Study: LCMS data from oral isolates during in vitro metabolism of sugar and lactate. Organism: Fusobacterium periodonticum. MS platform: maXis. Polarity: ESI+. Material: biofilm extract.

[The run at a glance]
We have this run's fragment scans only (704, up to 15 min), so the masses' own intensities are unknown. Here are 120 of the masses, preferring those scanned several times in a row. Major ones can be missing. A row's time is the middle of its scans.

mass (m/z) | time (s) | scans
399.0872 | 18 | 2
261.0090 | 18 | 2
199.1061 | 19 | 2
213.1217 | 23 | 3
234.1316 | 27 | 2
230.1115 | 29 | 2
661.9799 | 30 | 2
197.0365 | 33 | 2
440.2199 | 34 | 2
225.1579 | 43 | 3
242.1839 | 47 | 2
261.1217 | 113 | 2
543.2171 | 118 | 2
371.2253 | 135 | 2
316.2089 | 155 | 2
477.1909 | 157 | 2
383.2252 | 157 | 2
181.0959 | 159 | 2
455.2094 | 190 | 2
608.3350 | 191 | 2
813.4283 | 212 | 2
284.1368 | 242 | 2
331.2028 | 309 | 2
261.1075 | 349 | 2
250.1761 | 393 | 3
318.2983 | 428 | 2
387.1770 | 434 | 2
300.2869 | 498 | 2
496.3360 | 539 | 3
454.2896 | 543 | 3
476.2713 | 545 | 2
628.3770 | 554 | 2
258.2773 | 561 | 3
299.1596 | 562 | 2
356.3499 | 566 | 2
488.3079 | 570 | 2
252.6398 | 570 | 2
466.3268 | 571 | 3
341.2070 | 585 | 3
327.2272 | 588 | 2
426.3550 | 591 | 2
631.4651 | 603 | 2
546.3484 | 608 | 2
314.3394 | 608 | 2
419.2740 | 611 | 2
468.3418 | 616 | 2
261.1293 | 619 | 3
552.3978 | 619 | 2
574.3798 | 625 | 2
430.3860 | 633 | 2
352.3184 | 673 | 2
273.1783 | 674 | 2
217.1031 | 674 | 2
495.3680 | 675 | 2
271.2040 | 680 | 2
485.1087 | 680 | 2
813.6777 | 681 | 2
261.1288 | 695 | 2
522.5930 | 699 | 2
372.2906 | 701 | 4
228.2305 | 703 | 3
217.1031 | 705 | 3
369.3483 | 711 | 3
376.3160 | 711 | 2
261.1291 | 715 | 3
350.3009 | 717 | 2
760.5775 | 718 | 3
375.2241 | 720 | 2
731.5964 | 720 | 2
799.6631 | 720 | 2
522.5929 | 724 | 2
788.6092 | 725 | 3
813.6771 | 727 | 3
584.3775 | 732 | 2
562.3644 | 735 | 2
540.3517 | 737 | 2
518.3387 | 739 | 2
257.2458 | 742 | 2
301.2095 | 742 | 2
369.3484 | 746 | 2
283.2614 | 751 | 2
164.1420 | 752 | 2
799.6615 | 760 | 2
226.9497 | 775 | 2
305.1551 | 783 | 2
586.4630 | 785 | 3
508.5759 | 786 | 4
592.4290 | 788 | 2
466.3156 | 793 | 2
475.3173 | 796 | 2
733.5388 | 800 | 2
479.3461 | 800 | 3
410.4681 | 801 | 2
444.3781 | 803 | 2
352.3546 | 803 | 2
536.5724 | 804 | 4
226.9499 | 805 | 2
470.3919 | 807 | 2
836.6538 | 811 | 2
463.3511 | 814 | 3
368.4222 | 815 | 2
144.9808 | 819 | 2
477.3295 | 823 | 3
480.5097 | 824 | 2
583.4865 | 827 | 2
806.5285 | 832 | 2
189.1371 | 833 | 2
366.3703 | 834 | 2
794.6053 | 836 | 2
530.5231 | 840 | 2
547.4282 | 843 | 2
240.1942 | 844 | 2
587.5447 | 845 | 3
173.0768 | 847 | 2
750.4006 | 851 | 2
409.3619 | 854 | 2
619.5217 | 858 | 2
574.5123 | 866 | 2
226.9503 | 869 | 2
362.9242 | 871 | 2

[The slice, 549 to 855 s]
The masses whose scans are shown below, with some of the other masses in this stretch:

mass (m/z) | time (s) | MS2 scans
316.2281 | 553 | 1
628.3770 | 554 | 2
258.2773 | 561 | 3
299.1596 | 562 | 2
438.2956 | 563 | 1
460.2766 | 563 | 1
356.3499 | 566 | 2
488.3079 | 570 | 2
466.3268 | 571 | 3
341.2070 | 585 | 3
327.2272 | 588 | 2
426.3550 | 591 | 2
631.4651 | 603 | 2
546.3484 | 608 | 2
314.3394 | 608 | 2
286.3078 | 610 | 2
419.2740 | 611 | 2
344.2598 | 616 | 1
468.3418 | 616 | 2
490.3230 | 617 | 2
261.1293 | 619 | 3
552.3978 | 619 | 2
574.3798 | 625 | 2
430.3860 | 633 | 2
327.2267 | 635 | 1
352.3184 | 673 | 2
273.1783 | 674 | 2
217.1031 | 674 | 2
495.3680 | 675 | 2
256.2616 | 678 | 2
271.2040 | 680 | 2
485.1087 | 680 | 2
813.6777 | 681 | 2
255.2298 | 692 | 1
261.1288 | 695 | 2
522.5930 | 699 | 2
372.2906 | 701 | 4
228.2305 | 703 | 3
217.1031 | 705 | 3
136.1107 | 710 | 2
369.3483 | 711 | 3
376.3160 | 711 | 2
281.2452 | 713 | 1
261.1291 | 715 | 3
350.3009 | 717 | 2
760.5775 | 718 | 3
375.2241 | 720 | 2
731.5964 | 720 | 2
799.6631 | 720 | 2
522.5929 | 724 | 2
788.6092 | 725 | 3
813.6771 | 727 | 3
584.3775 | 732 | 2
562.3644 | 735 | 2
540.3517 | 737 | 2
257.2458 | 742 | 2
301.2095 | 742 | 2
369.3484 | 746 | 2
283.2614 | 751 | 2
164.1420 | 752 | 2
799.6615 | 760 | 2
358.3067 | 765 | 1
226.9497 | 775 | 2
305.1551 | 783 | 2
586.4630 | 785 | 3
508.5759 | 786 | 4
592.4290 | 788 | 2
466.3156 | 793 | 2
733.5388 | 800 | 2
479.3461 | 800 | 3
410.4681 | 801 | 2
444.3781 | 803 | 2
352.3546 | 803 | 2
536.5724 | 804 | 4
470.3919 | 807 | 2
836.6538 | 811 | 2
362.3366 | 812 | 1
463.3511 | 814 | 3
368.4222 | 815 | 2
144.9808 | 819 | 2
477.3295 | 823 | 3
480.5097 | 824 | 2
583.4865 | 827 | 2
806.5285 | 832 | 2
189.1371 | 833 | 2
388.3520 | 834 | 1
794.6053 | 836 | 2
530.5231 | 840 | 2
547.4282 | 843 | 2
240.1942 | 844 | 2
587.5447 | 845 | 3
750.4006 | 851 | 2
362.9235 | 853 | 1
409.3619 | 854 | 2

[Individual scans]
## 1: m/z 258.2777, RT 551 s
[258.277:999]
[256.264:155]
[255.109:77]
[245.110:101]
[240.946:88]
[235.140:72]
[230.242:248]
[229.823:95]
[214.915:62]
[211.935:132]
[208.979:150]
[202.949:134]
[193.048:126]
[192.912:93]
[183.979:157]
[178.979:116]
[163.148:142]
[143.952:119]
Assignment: Best ion formula, uncertain: C16H36NO+. A better scan would help confirm this.

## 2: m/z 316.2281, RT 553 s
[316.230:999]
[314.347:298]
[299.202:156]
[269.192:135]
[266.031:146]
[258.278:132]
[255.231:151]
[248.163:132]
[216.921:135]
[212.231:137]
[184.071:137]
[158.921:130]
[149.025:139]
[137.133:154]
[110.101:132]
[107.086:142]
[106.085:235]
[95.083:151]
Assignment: Neutral losses: NH3 to 299.202, C5H8 to 248.163. Small ions: 137.133 C10H17+, 107.086 C8H11+, 106.085 C4H12NO2+. No formula scored well. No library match.

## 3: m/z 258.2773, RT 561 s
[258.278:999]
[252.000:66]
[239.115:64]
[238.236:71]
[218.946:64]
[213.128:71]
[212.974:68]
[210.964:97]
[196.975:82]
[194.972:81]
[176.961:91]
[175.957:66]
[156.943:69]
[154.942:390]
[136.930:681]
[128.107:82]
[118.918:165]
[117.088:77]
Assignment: Best ion formula, uncertain: C16H36NO+. A better scan would help confirm this. Some main peaks are unassigned, so the spectrum may be mixed.

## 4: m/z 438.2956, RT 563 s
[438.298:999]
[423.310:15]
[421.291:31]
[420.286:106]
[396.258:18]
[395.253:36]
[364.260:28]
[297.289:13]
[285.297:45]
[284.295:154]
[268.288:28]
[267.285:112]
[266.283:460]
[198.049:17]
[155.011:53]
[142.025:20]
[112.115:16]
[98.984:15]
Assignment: Tentative: LPE O-16:1 (C21H44NO6P, [M+H]+). Double-bond position and branching are not determined. Belongs to ether lysophosphatidylethanolamine.
Peak formulas, by exact mass: 438.298: C21H45NO6P+ (precursor); 420.286: C21H43NO5P+ (H2O lost); 364.260: C18H39NO4P+ (C3H6O2 lost); 284.295: C18H38NO+; 266.283: C18H36N+; 142.025: C2H9NO4P+; 98.984: H4O4P+

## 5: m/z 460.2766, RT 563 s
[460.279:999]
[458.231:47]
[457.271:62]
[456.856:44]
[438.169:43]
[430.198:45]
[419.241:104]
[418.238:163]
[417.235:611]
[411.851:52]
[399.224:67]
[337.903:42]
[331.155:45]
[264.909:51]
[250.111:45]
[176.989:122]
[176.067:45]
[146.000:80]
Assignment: Comes out with scan 4, and the two masses fit one molecule, C21H44NO6P, as [M+H]+ there and [M+Na]+ here. Tentatively the lipid LPE O-16:1 (C21H44NO6P, [M+Na]+). A better scan would help confirm this.
Peak formulas, by exact mass: 460.279: C21H44NNaO6P+ (precursor); 417.235: C19H39NaO6P+ (C2H5N lost); 399.224: C19H37NaO5P+ (C2H7NO lost); 146.000: C4H5NO3P+

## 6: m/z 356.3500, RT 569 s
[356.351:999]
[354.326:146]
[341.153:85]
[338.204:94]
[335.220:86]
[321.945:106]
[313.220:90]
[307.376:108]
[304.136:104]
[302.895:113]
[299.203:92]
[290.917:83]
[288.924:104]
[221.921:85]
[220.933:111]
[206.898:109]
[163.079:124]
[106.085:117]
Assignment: Best ion formula, uncertain: C22H46NO2+. A better scan would help confirm this.

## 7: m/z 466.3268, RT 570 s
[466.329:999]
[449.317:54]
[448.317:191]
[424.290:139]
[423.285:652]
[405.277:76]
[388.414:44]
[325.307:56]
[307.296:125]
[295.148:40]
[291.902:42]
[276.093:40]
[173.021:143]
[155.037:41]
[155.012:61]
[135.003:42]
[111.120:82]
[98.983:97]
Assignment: Ion C23H49NO6P+, likely [M+H]+ of C23H48NO6P; structure open. Class: Glycerophospholipids. A better scan would help confirm this.
Peak formulas, by exact mass: 466.329: C23H49NO6P+ (precursor); 448.317: C23H47NO5P+ (H2O lost); 423.285: C21H44O6P+ (C2H5N lost); 405.277: C21H42O5P+ (C2H7NO lost); 325.307: C21H41O2+; 307.296: C21H39O+; 173.021: C3H10O6P+; 98.983: H4O4P+

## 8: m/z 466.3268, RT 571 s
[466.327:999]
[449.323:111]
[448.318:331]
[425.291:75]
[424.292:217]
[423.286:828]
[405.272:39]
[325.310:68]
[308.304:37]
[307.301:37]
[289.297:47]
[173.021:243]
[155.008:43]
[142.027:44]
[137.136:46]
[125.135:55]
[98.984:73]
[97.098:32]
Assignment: Ion C23H49NO6P+, likely [M+H]+ of C23H48NO6P; structure open. Class: Glycerophospholipids.
Peak formulas, by exact mass: 466.327: C23H49NO6P+ (precursor); 448.318: C23H47NO5P+ (H2O lost); 423.286: C21H44O6P+ (C2H5N lost); 405.272: C21H42O5P+ (C2H7NO lost); 325.310: C21H41O2+; 307.301: C21H39O+; 173.021: C3H10O6P+; 98.984: H4O4P+

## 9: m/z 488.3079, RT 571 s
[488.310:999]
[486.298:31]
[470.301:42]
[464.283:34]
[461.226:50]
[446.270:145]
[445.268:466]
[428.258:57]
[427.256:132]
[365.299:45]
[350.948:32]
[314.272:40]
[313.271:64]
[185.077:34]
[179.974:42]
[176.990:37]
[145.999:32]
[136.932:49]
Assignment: Elutes with scan 7, and together they fit one molecule, C23H48NO6P, as [M+H]+ there and [M+Na]+ here. Tentatively the lipid LPE O-18:1 (C23H48NO6P, [M+Na]+). A better scan would help confirm this.
Peak formulas, by exact mass: 488.310: C23H48NNaO6P+ (precursor); 470.301: C23H46NNaO5P+ (H2O lost); 445.268: C21H43NaO6P+ (C2H5N lost); 427.256: C21H41NaO5P+ (C2H7NO lost); 365.299: C21H42NaO3+; 313.271: C19H37O3+

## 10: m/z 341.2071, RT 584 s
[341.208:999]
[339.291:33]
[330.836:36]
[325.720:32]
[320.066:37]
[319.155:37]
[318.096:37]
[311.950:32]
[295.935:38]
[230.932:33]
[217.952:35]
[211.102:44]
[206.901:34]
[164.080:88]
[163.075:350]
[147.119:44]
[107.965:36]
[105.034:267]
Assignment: Best ion formula, uncertain: C20H30NaO3+. Another ion of the same compound would help confirm this.
Peak formulas, by exact mass: 341.208: C20H30NaO3+ (precursor); 163.075: C10H11O2+; 105.034: C7H5O+

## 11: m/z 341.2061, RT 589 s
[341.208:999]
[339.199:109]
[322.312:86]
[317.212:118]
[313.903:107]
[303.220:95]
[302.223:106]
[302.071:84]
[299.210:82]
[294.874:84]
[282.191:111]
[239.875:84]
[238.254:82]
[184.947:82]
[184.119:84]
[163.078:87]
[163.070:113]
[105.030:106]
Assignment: Best ion formula, uncertain: C20H30NaO3+. Another ion of the same compound would help confirm this.

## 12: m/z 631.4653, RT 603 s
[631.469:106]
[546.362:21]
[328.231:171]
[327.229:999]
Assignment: Best ion formula, uncertain: C40H64NaO4+.

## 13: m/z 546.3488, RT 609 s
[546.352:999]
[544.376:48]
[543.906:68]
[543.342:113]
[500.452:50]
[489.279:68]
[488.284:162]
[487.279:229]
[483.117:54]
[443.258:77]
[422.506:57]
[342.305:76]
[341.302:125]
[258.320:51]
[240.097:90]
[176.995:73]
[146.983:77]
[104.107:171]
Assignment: Composition C26H54NNaO7P+; not identified further. A better scan would help confirm this.

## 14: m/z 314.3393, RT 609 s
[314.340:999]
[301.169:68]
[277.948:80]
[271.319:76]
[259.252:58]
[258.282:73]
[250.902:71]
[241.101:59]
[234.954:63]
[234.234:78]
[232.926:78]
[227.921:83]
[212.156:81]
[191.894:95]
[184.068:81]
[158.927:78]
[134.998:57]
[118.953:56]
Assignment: Best ion formula, uncertain: C20H44NO+. A better scan would help confirm this.

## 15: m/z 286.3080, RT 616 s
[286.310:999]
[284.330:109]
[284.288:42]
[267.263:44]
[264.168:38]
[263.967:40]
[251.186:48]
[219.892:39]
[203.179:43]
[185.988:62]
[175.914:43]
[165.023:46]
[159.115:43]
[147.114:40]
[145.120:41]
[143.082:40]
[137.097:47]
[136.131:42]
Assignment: Best ion formula, uncertain: C18H40NO+. A better scan would help confirm this.

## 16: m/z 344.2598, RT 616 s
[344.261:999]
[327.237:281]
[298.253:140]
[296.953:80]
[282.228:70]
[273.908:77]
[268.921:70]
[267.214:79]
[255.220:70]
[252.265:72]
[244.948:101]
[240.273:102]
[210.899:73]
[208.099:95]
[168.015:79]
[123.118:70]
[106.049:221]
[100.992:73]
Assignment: Neutral losses: CH2O2 to 298.253. Small ions: 123.118 C9H15+. No formula scored well. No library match.

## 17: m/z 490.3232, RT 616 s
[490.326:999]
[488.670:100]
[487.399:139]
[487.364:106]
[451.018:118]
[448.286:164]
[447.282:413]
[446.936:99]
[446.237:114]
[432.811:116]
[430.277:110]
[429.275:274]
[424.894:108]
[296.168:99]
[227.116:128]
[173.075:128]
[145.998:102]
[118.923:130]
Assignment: Composition C23H50NNaO6P+; not identified further. A better scan would help confirm this.

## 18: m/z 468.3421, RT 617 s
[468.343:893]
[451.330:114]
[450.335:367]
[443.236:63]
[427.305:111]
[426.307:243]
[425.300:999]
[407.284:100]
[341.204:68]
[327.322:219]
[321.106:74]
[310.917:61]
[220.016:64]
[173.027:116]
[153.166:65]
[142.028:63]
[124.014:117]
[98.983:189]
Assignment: Tentatively the lipid LPE O-18:0 (C23H50NO6P, [M+H]+). A better scan would help confirm this.
Peak formulas, by exact mass: 468.343: C23H51NO6P+ (precursor); 450.335: C23H49NO5P+ (H2O lost); 425.300: C21H46O6P+ (C2H5N lost); 327.322: C21H43O2+; 124.014: C2H7NO3P+; 98.983: H4O4P+

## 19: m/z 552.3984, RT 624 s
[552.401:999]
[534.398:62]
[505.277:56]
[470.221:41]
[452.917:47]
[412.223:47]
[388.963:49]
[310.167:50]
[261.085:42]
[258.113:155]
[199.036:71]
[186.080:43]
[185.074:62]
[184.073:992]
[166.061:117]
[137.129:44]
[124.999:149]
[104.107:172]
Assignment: Tentatively the lipid LPC 20:0 (C28H58NO7P, [M+H]+). A better scan would help confirm this.
Peak formulas, by exact mass: 552.401: C28H59NO7P+ (precursor); 199.036: C5H12O6P+; 184.073: C5H15NO4P+; 166.061: C5H13NO3P+; 124.999: C2H6O4P+; 104.107: C5H14NO+

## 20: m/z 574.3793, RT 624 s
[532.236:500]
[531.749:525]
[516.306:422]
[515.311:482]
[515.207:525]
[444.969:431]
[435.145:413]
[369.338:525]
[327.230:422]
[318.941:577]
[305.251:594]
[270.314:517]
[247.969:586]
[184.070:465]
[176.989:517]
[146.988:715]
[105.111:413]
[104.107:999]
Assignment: Best ion formula, uncertain: C28H58NNaO7P+. A better scan would help confirm this.

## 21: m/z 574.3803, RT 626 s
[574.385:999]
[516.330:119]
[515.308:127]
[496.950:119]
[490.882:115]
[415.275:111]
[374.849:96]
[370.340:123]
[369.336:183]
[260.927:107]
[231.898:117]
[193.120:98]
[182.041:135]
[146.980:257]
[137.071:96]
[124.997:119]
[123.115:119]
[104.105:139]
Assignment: Best ion formula, uncertain: C28H58NNaO7P+. A better scan would help confirm this.

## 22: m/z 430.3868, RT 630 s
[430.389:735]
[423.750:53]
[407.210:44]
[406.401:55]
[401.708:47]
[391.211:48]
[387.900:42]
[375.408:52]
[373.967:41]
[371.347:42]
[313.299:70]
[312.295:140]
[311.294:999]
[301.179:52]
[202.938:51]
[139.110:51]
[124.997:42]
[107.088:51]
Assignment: Best ion formula, uncertain: C25H52NO4+. A better scan would help confirm this.
Peak formulas, by exact mass: 430.389: C25H52NO4+ (precursor); 371.347: C23H47O3+ (C2H5NO lost); 311.294: C20H39O2+; 139.110: C9H15O+

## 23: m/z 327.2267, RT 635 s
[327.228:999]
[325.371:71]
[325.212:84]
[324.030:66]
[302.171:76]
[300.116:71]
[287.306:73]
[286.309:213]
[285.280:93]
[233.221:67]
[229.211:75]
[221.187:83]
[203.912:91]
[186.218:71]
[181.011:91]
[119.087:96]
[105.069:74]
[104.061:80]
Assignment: Best ion formula, uncertain: C20H32NaO2+. Another ion of the same compound would help confirm this.

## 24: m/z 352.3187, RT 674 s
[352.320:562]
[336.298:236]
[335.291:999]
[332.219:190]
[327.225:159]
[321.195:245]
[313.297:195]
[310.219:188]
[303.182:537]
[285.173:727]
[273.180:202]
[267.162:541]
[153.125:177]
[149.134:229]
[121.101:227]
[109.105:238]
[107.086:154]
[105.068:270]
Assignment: Best ion formula, uncertain: C22H42NO2+. A better scan would help confirm this. Some main peaks are unassigned, so the spectrum may be mixed.

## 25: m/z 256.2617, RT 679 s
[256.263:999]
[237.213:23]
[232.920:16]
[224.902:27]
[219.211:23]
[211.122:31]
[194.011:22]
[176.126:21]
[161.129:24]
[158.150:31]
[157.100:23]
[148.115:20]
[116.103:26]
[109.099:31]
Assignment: Best ion formula, uncertain: C16H34NO+. A better scan would help confirm this.

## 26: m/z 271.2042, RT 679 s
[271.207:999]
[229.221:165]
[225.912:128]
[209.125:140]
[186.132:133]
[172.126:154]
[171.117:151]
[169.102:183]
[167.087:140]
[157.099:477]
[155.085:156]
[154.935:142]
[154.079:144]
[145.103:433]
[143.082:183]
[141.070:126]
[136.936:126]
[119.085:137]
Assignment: Composition C19H27O+; not identified further. A better scan would help confirm this.

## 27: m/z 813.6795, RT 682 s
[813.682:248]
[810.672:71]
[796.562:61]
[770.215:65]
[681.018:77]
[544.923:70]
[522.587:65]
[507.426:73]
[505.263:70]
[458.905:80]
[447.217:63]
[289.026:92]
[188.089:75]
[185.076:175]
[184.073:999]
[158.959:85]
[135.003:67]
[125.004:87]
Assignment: Best ion formula, uncertain: C47H94N2O6P+.
Peak formulas, by exact mass: 813.682: C47H94N2O6P+ (precursor); 184.073: C5H15NO4P+; 158.959: C3N2O4P+

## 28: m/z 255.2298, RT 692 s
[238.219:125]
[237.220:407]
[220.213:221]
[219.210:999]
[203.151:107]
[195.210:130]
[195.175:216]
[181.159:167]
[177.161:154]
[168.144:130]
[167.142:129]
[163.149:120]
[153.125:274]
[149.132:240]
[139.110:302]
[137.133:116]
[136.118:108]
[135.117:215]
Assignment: Ion C16H31O2+, likely [M+H]+ of C16H30O2; structure open. A better scan would help confirm this.
Peak formulas, by exact mass: 237.220: C16H29O+ (H2O lost); 219.210: C16H27+ (2 H2O lost); 195.210: C14H27+ (C2H4O2 lost); 195.175: C13H23O+ (C3H8O lost); 181.159: C12H21O+ (C4H10O lost); 177.161: C13H21+; 167.142: C11H19O+ (C5H12O lost); 139.110: C9H15O+; 137.133: C10H17+; 135.117: C10H15+

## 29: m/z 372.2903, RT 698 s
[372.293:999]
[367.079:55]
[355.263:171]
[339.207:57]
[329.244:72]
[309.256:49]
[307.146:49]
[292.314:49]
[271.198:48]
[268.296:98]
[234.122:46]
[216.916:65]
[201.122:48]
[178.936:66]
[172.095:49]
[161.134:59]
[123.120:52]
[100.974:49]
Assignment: Best ion formula, uncertain: C24H38NO2+.

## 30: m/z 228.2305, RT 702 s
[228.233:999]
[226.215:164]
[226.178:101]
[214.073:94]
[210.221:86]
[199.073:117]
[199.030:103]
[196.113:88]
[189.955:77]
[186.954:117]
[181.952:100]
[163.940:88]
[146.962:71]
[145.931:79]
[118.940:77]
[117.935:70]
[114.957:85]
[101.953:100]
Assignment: Best ion formula, uncertain: C14H30NO+. A better scan would help confirm this.

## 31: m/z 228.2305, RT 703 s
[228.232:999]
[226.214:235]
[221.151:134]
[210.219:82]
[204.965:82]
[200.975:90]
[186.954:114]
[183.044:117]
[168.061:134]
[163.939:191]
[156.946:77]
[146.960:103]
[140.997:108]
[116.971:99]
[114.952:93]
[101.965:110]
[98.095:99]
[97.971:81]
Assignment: Best ion formula, uncertain: C14H30NO+. A better scan would help confirm this. Some main peaks are unassigned, so the spectrum may be mixed.

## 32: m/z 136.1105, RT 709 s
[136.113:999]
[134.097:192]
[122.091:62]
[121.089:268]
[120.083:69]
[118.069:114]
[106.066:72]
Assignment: Composition C9H14N+; not identified further.

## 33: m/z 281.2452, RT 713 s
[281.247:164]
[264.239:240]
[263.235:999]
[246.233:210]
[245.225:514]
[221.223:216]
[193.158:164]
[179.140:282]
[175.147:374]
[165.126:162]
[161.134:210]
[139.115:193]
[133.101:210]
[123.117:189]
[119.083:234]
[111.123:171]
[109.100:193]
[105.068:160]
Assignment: Probably FA 18:2, C18H32O2, as [M+H]+. A better scan would help confirm this.
Peak formulas, by exact mass: 281.247: C18H33O2+ (precursor); 263.235: C18H31O+ (H2O lost); 245.225: C18H29+ (2 H2O lost); 193.158: C13H21O+ (C5H12O lost); 165.126: C11H17O+; 133.101: C10H13+; 123.117: C9H15+; 109.100: C8H13+; 105.068: C8H9+

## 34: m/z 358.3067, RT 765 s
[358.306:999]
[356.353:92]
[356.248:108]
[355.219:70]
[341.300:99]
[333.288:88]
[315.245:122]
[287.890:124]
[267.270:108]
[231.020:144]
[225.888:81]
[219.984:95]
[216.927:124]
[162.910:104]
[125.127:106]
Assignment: Best ion formula, uncertain: C22H41NNaO+. Another ion of the same compound would help confirm this.

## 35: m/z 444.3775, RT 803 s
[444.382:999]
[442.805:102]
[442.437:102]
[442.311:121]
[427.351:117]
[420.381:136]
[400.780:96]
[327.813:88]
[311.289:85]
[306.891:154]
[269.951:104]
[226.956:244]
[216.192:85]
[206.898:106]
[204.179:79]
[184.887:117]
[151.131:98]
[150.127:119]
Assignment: Neutral losses: NH3 to 427.351. No formula scored well. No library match.

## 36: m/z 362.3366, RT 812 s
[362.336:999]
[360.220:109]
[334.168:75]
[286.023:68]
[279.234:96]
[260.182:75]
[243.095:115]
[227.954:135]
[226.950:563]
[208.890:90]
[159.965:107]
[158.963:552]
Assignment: Best ion formula, uncertain: C22H45NNaO+. Another ion of the same compound would help confirm this. Some main peaks are unassigned, so the spectrum may be mixed.

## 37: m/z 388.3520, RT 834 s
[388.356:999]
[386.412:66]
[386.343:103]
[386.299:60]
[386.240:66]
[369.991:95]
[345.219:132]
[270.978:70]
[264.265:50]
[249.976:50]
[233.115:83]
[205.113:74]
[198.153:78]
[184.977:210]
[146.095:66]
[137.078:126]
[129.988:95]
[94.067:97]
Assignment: Best ion formula, uncertain: C24H47NNaO+. Another ion of the same compound would help confirm this.

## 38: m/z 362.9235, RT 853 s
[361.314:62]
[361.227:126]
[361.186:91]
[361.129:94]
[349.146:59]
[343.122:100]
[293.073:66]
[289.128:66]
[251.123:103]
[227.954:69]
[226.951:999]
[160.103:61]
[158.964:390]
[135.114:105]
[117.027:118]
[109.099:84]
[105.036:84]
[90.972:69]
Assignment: Likely salt cluster ion. A better scan would help confirm this.

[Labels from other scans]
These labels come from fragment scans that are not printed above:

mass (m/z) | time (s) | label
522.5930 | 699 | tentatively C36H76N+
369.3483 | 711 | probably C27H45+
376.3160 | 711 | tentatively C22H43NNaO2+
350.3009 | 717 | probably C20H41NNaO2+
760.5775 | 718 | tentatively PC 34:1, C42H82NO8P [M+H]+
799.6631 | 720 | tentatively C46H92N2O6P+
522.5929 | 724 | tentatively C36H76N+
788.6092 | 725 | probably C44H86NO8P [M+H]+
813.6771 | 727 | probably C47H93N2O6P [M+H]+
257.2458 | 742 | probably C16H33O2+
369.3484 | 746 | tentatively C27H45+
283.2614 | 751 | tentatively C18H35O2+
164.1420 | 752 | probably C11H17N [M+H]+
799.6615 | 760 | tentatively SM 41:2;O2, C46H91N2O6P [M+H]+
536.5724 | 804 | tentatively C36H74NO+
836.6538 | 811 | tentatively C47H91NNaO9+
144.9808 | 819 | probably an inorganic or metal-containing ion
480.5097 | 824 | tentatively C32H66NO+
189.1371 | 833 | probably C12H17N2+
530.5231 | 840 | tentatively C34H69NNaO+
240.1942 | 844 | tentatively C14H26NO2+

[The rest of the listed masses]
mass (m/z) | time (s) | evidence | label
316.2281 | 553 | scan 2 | not assigned
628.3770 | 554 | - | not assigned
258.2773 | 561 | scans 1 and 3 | tentatively C16H36NO+
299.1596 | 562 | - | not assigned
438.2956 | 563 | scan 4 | tentatively LPE O-16:1 or an isomer, C21H44NO6P [M+H]+
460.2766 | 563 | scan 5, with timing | probably [M+Na]+ of the molecule that gives 438.2956 (tentatively LPE O-16:1 or an isomer)
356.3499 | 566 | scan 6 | tentatively C22H46NO2+
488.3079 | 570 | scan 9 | tentatively LPE O-18:1, C23H48NO6P [M+Na]+
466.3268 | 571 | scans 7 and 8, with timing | probably [M+H]+ of the molecule that gives 488.3079 (tentatively LPE O-18:1)
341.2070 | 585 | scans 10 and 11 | tentatively C20H30NaO3+
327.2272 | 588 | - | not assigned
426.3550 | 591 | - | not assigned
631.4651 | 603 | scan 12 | tentatively C40H64NaO4+
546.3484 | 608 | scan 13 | probably C26H54NNaO7P+
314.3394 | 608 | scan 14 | tentatively C20H44NO+
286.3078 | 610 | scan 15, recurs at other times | tentatively C18H40NO+ (perhaps background, or a peak's tail)
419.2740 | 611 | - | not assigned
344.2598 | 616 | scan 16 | not assigned
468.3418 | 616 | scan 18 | tentatively LPE O-18:0, C23H50NO6P [M+H]+
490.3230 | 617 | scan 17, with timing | probably [M+Na]+ of the molecule that gives 468.3418 (tentatively LPE O-18:0)
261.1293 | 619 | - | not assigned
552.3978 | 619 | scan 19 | tentatively LPC 20:0, C28H58NO7P [M+H]+
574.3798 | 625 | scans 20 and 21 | tentatively C28H58NNaO7P+
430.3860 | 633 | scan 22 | tentatively C25H52NO4+
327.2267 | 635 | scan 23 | tentatively C20H32NaO2+
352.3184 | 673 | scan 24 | tentatively C22H42NO2+ (the spectrum may be mixed)
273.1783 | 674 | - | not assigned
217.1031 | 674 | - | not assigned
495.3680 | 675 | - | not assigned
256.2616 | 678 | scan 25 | tentatively C16H34NO+
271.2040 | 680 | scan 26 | probably C19H27O+
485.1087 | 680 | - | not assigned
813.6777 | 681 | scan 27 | tentatively C47H94N2O6P+
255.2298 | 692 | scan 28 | probably C16H30O2 [M+H]+
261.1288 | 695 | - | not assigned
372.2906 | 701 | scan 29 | tentatively C24H38NO2+
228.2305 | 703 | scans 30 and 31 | tentatively C14H30NO+
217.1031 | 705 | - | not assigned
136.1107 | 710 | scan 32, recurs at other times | probably C9H14N+ (perhaps background, or a peak's tail)
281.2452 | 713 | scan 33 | likely FA 18:2, C18H32O2 [M+H]+
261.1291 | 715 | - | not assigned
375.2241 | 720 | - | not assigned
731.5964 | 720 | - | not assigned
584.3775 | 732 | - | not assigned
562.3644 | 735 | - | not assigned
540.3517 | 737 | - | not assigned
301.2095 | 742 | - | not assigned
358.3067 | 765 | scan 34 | tentatively C22H41NNaO+
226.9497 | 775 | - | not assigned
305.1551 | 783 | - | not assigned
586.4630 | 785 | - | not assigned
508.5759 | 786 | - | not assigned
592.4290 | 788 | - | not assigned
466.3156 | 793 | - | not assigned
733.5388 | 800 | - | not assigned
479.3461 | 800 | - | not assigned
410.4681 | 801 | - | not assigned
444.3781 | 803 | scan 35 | not assigned
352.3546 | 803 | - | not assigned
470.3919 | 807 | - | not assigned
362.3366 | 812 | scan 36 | tentatively C22H45NNaO+ (the spectrum may be mixed)
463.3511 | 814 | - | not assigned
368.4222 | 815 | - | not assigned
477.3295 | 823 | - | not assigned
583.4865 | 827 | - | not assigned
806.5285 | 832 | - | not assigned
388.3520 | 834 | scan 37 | tentatively C24H47NNaO+
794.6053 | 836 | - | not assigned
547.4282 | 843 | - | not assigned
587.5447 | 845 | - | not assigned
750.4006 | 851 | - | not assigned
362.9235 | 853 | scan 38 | probably a salt cluster ion
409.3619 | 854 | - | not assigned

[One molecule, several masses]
- At 563 s, 2 masses probably come from one molecule, tentatively LPE O-16:1 or an isomer (C21H44NO6P): 438.2956 [M+H]+ and 460.2766 [M+Na]+.
- At 570 s, 2 masses probably come from one molecule, tentatively LPE O-18:1 (C23H48NO6P): 488.3079 [M+Na]+ and 466.3268 [M+H]+.
- At 616 s, 2 masses probably come from one molecule, tentatively LPE O-18:0 (C23H50NO6P): 468.3418 [M+H]+ and 490.3230 [M+Na]+.